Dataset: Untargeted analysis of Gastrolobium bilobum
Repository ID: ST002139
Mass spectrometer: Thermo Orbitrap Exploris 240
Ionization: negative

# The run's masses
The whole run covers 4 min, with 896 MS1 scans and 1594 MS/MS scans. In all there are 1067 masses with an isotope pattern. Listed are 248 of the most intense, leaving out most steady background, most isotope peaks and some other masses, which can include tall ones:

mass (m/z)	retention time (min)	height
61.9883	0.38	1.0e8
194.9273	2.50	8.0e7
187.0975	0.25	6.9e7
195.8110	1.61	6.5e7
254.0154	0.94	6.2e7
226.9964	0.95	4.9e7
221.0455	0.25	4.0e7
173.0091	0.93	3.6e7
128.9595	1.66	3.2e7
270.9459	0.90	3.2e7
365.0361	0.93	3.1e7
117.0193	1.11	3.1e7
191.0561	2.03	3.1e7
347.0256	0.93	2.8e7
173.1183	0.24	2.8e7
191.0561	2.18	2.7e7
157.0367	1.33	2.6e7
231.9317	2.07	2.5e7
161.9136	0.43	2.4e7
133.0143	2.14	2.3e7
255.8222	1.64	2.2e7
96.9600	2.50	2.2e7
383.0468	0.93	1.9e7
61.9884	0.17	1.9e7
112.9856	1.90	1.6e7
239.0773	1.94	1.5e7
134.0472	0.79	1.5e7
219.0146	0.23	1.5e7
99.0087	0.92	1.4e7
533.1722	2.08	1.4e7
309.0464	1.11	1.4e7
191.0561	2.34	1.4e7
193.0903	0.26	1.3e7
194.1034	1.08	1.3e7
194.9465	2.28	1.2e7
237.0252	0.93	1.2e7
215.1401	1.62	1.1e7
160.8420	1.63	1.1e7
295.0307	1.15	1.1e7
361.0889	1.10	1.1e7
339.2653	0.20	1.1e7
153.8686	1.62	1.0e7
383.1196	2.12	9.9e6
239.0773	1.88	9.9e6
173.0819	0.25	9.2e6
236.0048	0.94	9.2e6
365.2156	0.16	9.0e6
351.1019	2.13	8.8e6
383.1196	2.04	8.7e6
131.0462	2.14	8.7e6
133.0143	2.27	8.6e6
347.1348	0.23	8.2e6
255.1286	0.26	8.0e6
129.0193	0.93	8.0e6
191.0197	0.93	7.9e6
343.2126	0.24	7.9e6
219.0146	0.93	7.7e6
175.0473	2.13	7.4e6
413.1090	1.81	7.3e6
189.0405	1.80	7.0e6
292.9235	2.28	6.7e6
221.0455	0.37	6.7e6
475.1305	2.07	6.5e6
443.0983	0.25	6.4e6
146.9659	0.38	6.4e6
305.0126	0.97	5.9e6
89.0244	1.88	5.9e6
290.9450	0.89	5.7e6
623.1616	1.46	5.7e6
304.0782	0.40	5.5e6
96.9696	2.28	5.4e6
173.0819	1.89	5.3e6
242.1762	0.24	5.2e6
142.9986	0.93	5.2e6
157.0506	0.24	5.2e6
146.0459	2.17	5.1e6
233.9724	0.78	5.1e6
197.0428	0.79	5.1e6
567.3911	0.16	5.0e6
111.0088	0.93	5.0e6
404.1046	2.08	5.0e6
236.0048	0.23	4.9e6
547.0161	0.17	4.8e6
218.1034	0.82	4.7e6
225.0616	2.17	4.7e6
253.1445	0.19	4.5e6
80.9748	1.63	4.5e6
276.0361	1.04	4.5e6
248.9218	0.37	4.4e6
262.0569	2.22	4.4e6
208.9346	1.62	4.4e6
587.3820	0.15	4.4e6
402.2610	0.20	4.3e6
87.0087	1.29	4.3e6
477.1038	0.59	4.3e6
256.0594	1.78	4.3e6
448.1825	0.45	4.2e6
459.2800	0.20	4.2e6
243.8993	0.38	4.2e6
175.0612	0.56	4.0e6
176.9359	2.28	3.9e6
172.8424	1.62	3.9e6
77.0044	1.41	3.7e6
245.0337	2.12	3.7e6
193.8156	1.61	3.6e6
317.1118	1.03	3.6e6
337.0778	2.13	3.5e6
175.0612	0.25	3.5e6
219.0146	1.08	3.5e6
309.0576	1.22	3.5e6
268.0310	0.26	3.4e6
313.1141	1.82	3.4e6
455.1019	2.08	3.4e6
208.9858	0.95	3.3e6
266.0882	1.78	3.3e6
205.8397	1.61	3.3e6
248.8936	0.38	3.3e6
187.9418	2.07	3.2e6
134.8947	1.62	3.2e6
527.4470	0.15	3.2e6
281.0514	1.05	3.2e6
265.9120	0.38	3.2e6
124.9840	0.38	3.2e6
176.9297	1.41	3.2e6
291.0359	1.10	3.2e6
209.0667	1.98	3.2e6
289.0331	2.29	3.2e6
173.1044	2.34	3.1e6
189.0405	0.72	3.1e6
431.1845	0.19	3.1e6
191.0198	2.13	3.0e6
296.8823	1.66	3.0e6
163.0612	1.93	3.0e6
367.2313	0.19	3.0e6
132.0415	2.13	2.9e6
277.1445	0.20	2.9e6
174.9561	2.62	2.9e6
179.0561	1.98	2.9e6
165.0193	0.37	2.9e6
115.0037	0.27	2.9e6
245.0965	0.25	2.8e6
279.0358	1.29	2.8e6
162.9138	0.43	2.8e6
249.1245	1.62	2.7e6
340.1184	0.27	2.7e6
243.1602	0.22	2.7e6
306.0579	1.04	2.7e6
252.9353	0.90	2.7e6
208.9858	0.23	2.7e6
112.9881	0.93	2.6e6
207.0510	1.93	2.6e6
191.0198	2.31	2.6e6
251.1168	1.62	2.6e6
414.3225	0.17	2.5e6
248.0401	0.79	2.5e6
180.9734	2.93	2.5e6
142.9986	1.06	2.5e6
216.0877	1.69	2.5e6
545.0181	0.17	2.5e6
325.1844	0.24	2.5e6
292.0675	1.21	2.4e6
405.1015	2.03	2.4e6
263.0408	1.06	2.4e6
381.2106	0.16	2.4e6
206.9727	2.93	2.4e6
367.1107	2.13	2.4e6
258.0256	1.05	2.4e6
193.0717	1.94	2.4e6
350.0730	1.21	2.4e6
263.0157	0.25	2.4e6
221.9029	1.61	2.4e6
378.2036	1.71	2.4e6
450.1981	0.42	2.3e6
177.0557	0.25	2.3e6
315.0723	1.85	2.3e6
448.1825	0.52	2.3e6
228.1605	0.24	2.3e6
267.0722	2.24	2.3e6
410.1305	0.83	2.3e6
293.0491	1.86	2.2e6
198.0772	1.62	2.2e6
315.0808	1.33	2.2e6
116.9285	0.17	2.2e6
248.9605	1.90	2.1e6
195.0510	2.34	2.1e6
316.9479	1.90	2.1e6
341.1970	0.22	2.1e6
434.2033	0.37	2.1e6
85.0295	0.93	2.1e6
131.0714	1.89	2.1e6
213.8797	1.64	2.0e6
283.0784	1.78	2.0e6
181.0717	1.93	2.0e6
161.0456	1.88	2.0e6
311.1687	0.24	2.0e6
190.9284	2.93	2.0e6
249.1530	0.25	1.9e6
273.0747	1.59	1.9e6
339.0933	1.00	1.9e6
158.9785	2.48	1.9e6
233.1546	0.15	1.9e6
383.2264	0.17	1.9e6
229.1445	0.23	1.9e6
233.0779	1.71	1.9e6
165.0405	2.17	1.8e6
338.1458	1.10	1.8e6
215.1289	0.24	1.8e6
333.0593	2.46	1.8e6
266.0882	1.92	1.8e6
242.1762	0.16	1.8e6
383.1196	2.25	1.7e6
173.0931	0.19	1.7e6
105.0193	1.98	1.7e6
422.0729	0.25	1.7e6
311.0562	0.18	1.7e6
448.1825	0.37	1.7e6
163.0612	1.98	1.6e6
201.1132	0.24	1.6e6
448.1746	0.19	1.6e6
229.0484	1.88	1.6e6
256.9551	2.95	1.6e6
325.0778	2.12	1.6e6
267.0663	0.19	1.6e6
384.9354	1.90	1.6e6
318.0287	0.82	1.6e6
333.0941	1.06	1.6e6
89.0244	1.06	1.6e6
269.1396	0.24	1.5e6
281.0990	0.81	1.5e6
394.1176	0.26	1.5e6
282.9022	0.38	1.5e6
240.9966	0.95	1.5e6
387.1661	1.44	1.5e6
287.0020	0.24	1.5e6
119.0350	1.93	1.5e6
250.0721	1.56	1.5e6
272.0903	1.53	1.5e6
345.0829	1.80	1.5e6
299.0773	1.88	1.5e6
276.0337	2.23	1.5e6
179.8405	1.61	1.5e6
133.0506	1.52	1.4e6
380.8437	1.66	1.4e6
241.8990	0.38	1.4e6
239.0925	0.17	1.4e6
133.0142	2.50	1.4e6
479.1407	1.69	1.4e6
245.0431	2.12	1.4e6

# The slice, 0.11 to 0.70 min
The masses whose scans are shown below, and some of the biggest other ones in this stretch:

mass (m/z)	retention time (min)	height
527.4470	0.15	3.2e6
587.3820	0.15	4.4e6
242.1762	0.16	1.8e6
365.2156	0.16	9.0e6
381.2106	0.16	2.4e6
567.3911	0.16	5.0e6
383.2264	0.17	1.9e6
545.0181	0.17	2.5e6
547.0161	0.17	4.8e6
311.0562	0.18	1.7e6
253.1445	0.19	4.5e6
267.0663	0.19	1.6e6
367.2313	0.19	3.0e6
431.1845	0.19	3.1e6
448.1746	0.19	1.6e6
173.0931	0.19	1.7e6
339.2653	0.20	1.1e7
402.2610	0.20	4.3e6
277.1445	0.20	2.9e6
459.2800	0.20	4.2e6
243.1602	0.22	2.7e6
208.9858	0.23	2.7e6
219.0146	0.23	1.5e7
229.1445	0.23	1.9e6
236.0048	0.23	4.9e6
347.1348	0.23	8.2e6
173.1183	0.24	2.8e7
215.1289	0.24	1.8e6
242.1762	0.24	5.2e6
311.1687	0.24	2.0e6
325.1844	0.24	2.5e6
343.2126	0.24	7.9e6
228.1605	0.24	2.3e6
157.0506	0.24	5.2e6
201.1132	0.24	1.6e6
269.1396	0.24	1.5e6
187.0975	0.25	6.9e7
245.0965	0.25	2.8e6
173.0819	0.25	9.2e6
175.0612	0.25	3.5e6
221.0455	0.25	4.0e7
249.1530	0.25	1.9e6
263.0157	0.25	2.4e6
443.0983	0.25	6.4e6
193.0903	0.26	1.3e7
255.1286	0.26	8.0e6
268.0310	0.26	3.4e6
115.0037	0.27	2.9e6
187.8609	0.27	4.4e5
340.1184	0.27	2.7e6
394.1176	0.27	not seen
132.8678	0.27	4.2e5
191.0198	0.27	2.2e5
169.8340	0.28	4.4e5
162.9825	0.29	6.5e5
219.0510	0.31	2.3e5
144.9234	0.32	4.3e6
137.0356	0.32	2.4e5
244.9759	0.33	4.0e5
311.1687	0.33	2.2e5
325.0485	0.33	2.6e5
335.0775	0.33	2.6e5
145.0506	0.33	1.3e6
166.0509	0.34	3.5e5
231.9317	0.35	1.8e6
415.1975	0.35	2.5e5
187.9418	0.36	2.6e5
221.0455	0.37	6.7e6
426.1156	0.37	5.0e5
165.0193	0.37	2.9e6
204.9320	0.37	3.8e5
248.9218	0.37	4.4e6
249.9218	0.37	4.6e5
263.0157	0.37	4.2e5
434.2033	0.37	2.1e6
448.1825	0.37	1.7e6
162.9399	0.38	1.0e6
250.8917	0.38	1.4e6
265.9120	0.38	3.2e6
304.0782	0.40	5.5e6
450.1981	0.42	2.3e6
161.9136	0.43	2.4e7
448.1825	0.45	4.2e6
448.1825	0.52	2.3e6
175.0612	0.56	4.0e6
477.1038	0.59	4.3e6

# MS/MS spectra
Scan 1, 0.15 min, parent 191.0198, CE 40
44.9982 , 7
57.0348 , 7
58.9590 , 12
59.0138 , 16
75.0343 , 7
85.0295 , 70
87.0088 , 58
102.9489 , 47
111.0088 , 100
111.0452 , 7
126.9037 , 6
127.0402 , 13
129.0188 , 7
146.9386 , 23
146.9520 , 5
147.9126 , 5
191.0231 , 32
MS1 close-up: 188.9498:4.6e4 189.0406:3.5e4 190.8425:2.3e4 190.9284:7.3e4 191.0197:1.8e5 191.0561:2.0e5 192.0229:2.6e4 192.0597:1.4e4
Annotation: C6H8O7, [M-H]-: Citric acid or an isomer (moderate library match). O=C(O)CC(O)(CC(=O)O)C(=O)O.
Annotated peaks:
  129.0188 C5H5O4-
  111.0088 C5H3O3-
  87.0088 C3H3O3-
  85.0295 C4H5O2-
  57.0348 C3H5O-

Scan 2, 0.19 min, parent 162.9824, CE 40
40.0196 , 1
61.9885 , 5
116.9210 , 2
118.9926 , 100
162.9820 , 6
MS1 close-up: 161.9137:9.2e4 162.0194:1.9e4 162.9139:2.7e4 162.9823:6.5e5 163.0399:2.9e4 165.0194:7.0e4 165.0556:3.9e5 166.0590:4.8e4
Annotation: [M-H]- of C3HF5O2, probably PFPrA, O=C(O)C(F)(F)C(F)(F)F. Estimated probability 0.76.
Annotated peaks:
  162.9820 C3F5O2- precursor
  118.9926 C2F5-
Structure candidates for C3HF5O2 [M-H]-, most likely first:
  76% PFPrA, O=C(O)C(F)(F)C(F)(F)F
  24% none of these

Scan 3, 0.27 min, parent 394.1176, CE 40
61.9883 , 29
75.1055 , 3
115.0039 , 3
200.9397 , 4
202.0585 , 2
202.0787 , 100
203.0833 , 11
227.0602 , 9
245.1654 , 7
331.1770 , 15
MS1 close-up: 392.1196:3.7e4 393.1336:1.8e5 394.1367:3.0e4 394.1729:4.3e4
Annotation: Tentative formulas, best first: C18H21ClN3O5-, score 0.20. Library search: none.

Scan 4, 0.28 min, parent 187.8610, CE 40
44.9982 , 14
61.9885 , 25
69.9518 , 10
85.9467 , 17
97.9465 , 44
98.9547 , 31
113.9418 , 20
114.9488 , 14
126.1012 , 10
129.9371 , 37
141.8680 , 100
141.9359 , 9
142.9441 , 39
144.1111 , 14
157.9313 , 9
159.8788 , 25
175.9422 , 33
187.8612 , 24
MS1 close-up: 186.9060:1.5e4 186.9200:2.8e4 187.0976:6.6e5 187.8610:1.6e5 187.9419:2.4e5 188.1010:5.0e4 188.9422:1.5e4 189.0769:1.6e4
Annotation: Reads as inorganic or metal-containing ion. Estimated probability 0.80. The spectrum may be mixed.

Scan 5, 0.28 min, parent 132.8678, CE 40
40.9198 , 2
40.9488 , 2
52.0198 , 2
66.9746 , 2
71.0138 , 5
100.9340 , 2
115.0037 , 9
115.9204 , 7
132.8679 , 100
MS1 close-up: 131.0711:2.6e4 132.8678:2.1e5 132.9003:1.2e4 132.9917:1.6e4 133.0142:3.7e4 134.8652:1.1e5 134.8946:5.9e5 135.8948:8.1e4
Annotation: No confident formula. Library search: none.

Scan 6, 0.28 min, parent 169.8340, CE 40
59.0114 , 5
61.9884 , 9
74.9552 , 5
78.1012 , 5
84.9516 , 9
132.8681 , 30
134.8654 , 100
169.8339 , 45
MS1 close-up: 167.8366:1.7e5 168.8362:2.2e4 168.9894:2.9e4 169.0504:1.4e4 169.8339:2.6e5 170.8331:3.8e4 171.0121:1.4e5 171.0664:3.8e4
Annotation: Reads as inorganic or metal-containing ion. Estimated probability 0.80.

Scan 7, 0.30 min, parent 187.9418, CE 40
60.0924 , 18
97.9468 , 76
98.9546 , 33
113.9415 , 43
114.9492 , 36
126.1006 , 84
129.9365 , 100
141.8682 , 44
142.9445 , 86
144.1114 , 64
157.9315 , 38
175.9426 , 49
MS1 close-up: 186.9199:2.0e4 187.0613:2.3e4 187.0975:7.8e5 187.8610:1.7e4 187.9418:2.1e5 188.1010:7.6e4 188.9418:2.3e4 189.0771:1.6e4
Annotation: Reads as inorganic or metal-containing ion. Estimated probability 0.80.

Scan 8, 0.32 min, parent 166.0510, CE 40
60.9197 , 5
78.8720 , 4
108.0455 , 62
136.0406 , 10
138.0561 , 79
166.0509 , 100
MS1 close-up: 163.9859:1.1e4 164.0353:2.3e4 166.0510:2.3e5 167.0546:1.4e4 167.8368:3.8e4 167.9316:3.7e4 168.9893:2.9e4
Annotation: [M-H]- of C8H9NO3; best candidate, uncertain: Pyridoxal, Cc1ncc(CO)c(C=O)c1O. Estimated probability 0.68. Class: Pyridines and derivatives.
Annotated peaks:
  166.0509 C8H8NO3- precursor
  138.0561 C7H8NO2-
  136.0406 C7H6NO2-
  108.0455 C6H6NO-
Structure candidates for C8H9NO3 [M-H]-, most likely first:
  68% Pyridoxal, Cc1ncc(CO)c(C=O)c1O
  7% 6-methyl-1,3-dihydrofuro[3,4-c]pyridine-3,7-diol, Cc1ncc2c(c1O)COC2O
  4% 3-hydroxy-5-(hydroxymethyl)-4-methylpyridine-2-carbaldehyde, Cc1c(CO)cnc(C=O)c1O
  21% none of these

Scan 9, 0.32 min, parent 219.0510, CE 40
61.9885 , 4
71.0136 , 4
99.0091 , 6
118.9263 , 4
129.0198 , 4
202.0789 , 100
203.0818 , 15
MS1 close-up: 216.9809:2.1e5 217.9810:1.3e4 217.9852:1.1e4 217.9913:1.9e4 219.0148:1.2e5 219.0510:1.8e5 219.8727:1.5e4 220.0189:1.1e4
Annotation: Ion formula probably C8H11O7-. Much of the strong signal is not assigned to this ion.

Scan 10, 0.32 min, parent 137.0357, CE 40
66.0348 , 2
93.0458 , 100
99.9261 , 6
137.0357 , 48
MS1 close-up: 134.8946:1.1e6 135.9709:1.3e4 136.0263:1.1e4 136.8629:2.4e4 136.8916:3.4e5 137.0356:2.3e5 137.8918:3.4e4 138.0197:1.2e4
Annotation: C6H5N2O2-; most likely C6H6N2O2 as [M-H]-. No structure assigned. Estimated probability 0.98.
Annotated peaks:
  137.0357 C6H5N2O2- precursor
  93.0458 C5H5N2-
Structure candidates for C6H6N2O2 [M-H]-, most likely first:
  32% 2-aminonicotinic acid, Nc1ncccc1C(=O)O
  5% 6-aminonicotinic acid, Nc1ccc(C(=O)O)cn1
  5% Urocanic acid, O=C(O)C=Cc1cnc[nH]1
  4% 4-aminonicotinic acid, Nc1ccncc1C(=O)O
  54% none of these

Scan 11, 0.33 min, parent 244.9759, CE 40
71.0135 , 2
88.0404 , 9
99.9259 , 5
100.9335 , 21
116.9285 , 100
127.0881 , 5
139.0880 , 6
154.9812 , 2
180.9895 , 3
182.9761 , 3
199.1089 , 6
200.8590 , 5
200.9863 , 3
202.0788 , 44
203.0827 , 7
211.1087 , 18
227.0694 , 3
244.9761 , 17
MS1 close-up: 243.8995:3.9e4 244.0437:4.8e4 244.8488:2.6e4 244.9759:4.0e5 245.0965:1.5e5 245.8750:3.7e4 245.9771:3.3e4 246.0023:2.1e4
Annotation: No confident formula. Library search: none.

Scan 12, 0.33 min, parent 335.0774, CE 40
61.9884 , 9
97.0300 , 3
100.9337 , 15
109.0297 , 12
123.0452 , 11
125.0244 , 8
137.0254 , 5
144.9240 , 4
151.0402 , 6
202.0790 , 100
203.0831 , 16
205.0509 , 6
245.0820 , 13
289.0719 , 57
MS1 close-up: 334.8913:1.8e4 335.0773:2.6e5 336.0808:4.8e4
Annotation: Composition C16H15O8-; not identified further. Much of the strong signal is not assigned to this ion.

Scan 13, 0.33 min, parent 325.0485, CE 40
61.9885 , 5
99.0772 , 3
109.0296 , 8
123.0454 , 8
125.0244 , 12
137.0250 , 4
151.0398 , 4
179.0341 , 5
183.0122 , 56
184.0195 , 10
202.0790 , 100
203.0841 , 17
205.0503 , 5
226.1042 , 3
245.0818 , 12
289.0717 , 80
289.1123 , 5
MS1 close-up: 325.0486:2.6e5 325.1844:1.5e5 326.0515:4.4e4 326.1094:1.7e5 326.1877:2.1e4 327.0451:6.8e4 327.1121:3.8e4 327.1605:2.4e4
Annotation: Composition C15H14ClO6-; not identified further.

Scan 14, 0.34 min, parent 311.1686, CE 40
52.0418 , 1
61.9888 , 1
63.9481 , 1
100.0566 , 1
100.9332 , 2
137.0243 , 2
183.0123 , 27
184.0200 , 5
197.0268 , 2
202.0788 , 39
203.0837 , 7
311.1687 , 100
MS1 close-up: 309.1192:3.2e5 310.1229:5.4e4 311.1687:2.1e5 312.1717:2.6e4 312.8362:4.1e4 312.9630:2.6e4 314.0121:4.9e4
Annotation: C17H27O3S-; most likely C17H28O3S as [M-H]-. No structure assigned.

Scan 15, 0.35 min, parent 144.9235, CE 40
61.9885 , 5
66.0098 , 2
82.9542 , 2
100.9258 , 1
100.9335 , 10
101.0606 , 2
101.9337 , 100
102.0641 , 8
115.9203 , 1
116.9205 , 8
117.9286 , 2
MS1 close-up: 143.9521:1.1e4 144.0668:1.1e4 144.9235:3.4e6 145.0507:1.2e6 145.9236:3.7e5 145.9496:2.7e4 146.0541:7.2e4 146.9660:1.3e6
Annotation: Reads as inorganic or metal-containing ion. Estimated probability 0.80.

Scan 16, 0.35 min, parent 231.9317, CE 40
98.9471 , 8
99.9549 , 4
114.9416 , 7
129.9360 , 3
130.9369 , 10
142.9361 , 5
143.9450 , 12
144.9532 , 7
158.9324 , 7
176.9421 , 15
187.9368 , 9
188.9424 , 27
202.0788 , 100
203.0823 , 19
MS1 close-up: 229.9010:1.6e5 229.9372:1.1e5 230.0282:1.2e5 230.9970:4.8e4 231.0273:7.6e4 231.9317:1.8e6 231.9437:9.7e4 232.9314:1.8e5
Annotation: Reads as inorganic or metal-containing ion. Estimated probability 0.80.

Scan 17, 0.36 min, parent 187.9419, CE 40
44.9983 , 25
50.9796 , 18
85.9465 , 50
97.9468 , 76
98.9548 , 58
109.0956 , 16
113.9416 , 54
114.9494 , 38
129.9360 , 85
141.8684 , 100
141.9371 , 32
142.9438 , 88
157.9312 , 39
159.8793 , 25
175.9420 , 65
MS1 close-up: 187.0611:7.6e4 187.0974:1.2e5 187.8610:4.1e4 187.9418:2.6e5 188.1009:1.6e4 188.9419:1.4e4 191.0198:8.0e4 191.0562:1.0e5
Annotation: Reads as inorganic or metal-containing ion. Estimated probability 0.80.

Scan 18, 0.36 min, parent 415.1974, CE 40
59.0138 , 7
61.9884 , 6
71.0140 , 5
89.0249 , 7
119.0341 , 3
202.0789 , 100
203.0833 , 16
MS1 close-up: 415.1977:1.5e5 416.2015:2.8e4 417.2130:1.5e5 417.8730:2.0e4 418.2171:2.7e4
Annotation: No confident formula. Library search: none.

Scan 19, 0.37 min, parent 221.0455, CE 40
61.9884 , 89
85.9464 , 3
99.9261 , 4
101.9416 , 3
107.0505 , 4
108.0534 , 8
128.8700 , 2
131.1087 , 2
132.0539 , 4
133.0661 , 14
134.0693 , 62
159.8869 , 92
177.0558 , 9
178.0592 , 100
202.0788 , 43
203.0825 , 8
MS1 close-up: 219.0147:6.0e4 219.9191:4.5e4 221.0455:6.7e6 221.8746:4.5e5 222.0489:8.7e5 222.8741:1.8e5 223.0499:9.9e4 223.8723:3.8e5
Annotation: Ion formula probably C11H9O5-. A better scan would help confirm this. Much of the strong signal is not assigned to this ion.

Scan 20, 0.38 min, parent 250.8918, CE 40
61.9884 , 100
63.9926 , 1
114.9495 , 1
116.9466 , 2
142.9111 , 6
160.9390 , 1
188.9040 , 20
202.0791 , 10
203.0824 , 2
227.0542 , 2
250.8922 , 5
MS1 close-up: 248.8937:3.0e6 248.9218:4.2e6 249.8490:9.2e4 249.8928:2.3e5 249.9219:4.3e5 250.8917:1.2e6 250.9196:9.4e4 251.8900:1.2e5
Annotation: Reads as inorganic or metal-containing ion. Estimated probability 0.80.

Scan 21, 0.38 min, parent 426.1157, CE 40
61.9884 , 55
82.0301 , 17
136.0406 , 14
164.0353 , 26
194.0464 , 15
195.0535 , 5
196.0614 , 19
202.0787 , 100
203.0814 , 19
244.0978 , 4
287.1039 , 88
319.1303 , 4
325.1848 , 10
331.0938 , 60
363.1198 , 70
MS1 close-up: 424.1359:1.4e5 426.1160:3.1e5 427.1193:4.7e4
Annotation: Precursor ion composition C17H20N3O10-; no structure assigned.
Annotated peaks:
  331.0938 C16H15N2O6-
  319.1303 C16H19N2O5-
  287.1039 C15H15N2O4-
  244.0978 C14H14NO3-
  196.0614 C9H10NO4-
  194.0464 C9H8NO4-
  164.0353 C8H6NO3-
  136.0406 C7H6NO2-
  82.0301 C4H4NO-

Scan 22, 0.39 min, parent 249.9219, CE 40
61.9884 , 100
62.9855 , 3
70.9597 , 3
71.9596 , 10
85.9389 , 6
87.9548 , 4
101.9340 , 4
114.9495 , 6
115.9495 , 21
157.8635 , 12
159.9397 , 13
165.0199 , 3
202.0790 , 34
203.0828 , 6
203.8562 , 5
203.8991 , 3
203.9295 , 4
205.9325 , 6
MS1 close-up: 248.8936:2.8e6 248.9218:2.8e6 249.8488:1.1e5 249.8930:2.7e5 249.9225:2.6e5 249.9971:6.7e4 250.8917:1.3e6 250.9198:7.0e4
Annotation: Reads as inorganic or metal-containing ion. Estimated probability 0.80. The spectrum may be mixed.

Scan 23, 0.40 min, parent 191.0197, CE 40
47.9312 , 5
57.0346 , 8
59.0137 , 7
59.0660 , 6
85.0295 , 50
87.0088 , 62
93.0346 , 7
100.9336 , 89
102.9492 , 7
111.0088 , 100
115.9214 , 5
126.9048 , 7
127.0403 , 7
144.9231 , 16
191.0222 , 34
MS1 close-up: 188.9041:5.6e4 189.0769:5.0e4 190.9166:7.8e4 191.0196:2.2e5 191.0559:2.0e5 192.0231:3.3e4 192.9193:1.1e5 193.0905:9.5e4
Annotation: Composition C6H7O7-; not identified further. Estimated probability 1.00.
Annotated peaks:
  111.0088 C5H3O3-
  87.0088 C3H3O3-
  85.0295 C4H5O2-
  59.0137 C2H3O2-
  57.0346 C3H5O-

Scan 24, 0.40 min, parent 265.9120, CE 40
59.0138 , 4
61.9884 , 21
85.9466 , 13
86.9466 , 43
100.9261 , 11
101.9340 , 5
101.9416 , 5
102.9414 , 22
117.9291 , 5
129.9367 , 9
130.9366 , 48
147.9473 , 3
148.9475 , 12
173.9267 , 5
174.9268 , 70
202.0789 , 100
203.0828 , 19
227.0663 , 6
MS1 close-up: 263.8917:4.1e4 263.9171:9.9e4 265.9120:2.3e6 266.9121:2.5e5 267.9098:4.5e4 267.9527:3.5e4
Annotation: Reads as inorganic or metal-containing ion. Estimated probability 0.65.

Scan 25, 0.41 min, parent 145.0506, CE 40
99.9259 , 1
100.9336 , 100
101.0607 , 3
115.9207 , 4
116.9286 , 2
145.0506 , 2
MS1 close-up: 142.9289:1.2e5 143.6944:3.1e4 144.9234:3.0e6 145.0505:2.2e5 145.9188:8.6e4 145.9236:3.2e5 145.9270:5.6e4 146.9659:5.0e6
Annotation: Ion formula probably C6H9O4-. The call may need more than this one scan. Much of the strong signal is not assigned to this ion. The spectrum may be mixed.

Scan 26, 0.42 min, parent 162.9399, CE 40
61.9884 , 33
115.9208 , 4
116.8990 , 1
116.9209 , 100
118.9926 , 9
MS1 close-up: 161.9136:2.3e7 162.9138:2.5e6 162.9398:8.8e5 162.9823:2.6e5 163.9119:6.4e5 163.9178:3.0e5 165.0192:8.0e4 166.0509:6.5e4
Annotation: Reads as inorganic or metal-containing ion. Estimated probability 0.65. The spectrum may be mixed.

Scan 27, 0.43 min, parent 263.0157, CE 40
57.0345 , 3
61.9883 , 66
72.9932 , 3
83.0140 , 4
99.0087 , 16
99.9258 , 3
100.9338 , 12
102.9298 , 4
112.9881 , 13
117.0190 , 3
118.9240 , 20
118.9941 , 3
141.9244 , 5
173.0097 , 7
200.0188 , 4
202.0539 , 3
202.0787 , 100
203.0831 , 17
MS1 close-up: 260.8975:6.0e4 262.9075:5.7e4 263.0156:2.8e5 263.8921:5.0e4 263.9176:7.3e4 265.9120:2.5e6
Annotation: No confident formula. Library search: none.

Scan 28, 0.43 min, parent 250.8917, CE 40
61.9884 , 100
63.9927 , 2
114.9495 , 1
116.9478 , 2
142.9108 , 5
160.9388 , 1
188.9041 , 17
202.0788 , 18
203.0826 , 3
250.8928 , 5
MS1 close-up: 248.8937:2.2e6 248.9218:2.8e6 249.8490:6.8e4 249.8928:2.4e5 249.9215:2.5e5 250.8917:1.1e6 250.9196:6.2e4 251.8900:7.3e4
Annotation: Reads as inorganic or metal-containing ion. Estimated probability 0.80.

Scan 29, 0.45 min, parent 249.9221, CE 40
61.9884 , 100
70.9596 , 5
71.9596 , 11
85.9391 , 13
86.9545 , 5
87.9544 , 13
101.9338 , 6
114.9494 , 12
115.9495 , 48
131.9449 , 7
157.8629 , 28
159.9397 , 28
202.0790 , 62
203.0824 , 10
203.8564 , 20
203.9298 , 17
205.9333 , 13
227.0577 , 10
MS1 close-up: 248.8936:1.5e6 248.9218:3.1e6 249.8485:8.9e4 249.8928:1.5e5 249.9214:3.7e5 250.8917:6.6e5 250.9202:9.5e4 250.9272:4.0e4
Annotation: Reads as inorganic or metal-containing ion. Estimated probability 0.80.

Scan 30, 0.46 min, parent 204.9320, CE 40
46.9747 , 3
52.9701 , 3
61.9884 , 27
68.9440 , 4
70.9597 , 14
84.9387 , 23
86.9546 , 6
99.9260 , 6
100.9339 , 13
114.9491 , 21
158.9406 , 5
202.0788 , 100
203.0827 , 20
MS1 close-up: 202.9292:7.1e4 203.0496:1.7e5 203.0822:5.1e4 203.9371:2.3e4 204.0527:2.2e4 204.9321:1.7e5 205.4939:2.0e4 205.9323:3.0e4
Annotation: Reads as inorganic or metal-containing ion. Estimated probability 0.80.

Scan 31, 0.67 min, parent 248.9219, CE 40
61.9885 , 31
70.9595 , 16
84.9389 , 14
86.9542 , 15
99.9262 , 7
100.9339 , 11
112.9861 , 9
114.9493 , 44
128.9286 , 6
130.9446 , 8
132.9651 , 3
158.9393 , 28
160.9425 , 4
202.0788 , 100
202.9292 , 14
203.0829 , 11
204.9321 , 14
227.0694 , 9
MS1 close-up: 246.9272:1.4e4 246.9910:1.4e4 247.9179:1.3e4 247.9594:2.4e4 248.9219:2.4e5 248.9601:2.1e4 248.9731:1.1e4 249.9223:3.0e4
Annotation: Reads as inorganic or metal-containing ion. Estimated probability 0.80.

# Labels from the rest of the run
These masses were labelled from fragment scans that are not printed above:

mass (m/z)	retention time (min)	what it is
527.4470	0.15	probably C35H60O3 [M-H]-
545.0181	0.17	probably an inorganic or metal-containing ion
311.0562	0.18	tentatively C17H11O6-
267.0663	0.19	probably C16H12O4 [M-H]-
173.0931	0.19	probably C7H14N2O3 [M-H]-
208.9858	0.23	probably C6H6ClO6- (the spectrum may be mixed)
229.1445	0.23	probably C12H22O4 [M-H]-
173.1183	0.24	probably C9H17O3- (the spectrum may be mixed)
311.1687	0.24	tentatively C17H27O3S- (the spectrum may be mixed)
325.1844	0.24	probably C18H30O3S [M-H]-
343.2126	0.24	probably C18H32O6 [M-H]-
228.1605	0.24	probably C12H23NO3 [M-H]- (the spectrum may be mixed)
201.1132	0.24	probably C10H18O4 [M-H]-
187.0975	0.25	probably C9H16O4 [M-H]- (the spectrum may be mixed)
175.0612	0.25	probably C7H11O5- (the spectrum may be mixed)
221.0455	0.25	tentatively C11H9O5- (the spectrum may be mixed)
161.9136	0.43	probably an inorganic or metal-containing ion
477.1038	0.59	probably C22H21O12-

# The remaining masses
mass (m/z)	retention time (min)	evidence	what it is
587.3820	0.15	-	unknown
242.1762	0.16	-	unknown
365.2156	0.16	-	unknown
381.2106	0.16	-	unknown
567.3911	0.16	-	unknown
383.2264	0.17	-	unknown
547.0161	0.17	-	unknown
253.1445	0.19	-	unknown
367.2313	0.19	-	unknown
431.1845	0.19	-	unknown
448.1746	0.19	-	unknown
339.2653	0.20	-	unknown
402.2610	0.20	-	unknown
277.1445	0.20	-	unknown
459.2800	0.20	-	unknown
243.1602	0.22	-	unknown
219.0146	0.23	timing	probably [M+HCOO]- of the molecule that gives 208.9858 (C6H6O6)
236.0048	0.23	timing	probably [M+NO3]- of the molecule that gives 208.9858 (C6H6O6)
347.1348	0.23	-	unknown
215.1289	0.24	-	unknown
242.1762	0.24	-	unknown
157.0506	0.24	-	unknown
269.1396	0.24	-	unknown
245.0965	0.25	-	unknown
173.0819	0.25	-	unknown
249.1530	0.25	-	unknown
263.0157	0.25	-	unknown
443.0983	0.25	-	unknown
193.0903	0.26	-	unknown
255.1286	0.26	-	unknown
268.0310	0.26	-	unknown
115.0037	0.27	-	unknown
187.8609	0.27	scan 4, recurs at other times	probably an inorganic or metal-containing ion (perhaps background, or a peak's tail)
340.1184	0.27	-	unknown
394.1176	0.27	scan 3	unknown
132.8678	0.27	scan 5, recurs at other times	unknown (perhaps background, or a peak's tail)
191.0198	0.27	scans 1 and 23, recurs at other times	tentatively Citric acid or an isomer, C6H8O7 [M-H]- (perhaps background, or a peak's tail)
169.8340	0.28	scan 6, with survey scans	probably an isotope peak of 167.8367
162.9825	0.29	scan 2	likely PFPrA, C3HF5O2 [M-H]-
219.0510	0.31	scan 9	tentatively C8H11O7- (the spectrum may be mixed)
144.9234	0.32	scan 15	probably an inorganic or metal-containing ion
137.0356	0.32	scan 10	probably C6H6N2O2 [M-H]-
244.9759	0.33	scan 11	unknown
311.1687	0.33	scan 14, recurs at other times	probably C17H28O3S [M-H]- (perhaps background, or a peak's tail)
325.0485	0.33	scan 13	probably C15H14ClO6-
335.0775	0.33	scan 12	probably C16H15O8- (the spectrum may be mixed)
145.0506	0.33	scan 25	tentatively C6H9O4- (the spectrum may be mixed)
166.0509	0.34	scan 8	tentatively Pyridoxal, C8H9NO3 [M-H]-
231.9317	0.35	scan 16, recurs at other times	probably an inorganic or metal-containing ion (perhaps background, or a peak's tail)
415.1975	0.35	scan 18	unknown
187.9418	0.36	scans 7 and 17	probably an inorganic or metal-containing ion
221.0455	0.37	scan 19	tentatively C11H9O5- (the spectrum may be mixed)
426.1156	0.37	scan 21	C17H20N3O10-
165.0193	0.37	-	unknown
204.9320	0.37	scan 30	probably an inorganic or metal-containing ion
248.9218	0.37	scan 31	probably an inorganic or metal-containing ion
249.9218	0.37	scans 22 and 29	probably an inorganic or metal-containing ion
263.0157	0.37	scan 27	unknown
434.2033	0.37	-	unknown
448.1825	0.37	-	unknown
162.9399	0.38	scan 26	probably an inorganic or metal-containing ion
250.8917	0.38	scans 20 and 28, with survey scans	probably an isotope peak of 248.8936
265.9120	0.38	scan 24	probably an inorganic or metal-containing ion
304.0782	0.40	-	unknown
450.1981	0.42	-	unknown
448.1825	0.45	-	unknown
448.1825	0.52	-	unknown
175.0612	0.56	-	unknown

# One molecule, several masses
- At 0.23 min, 3 masses probably come from one molecule, C6H6O6: 208.9858 [M+Cl]-, 219.0146 [M+HCOO]- and 236.0048 [M+NO3]-.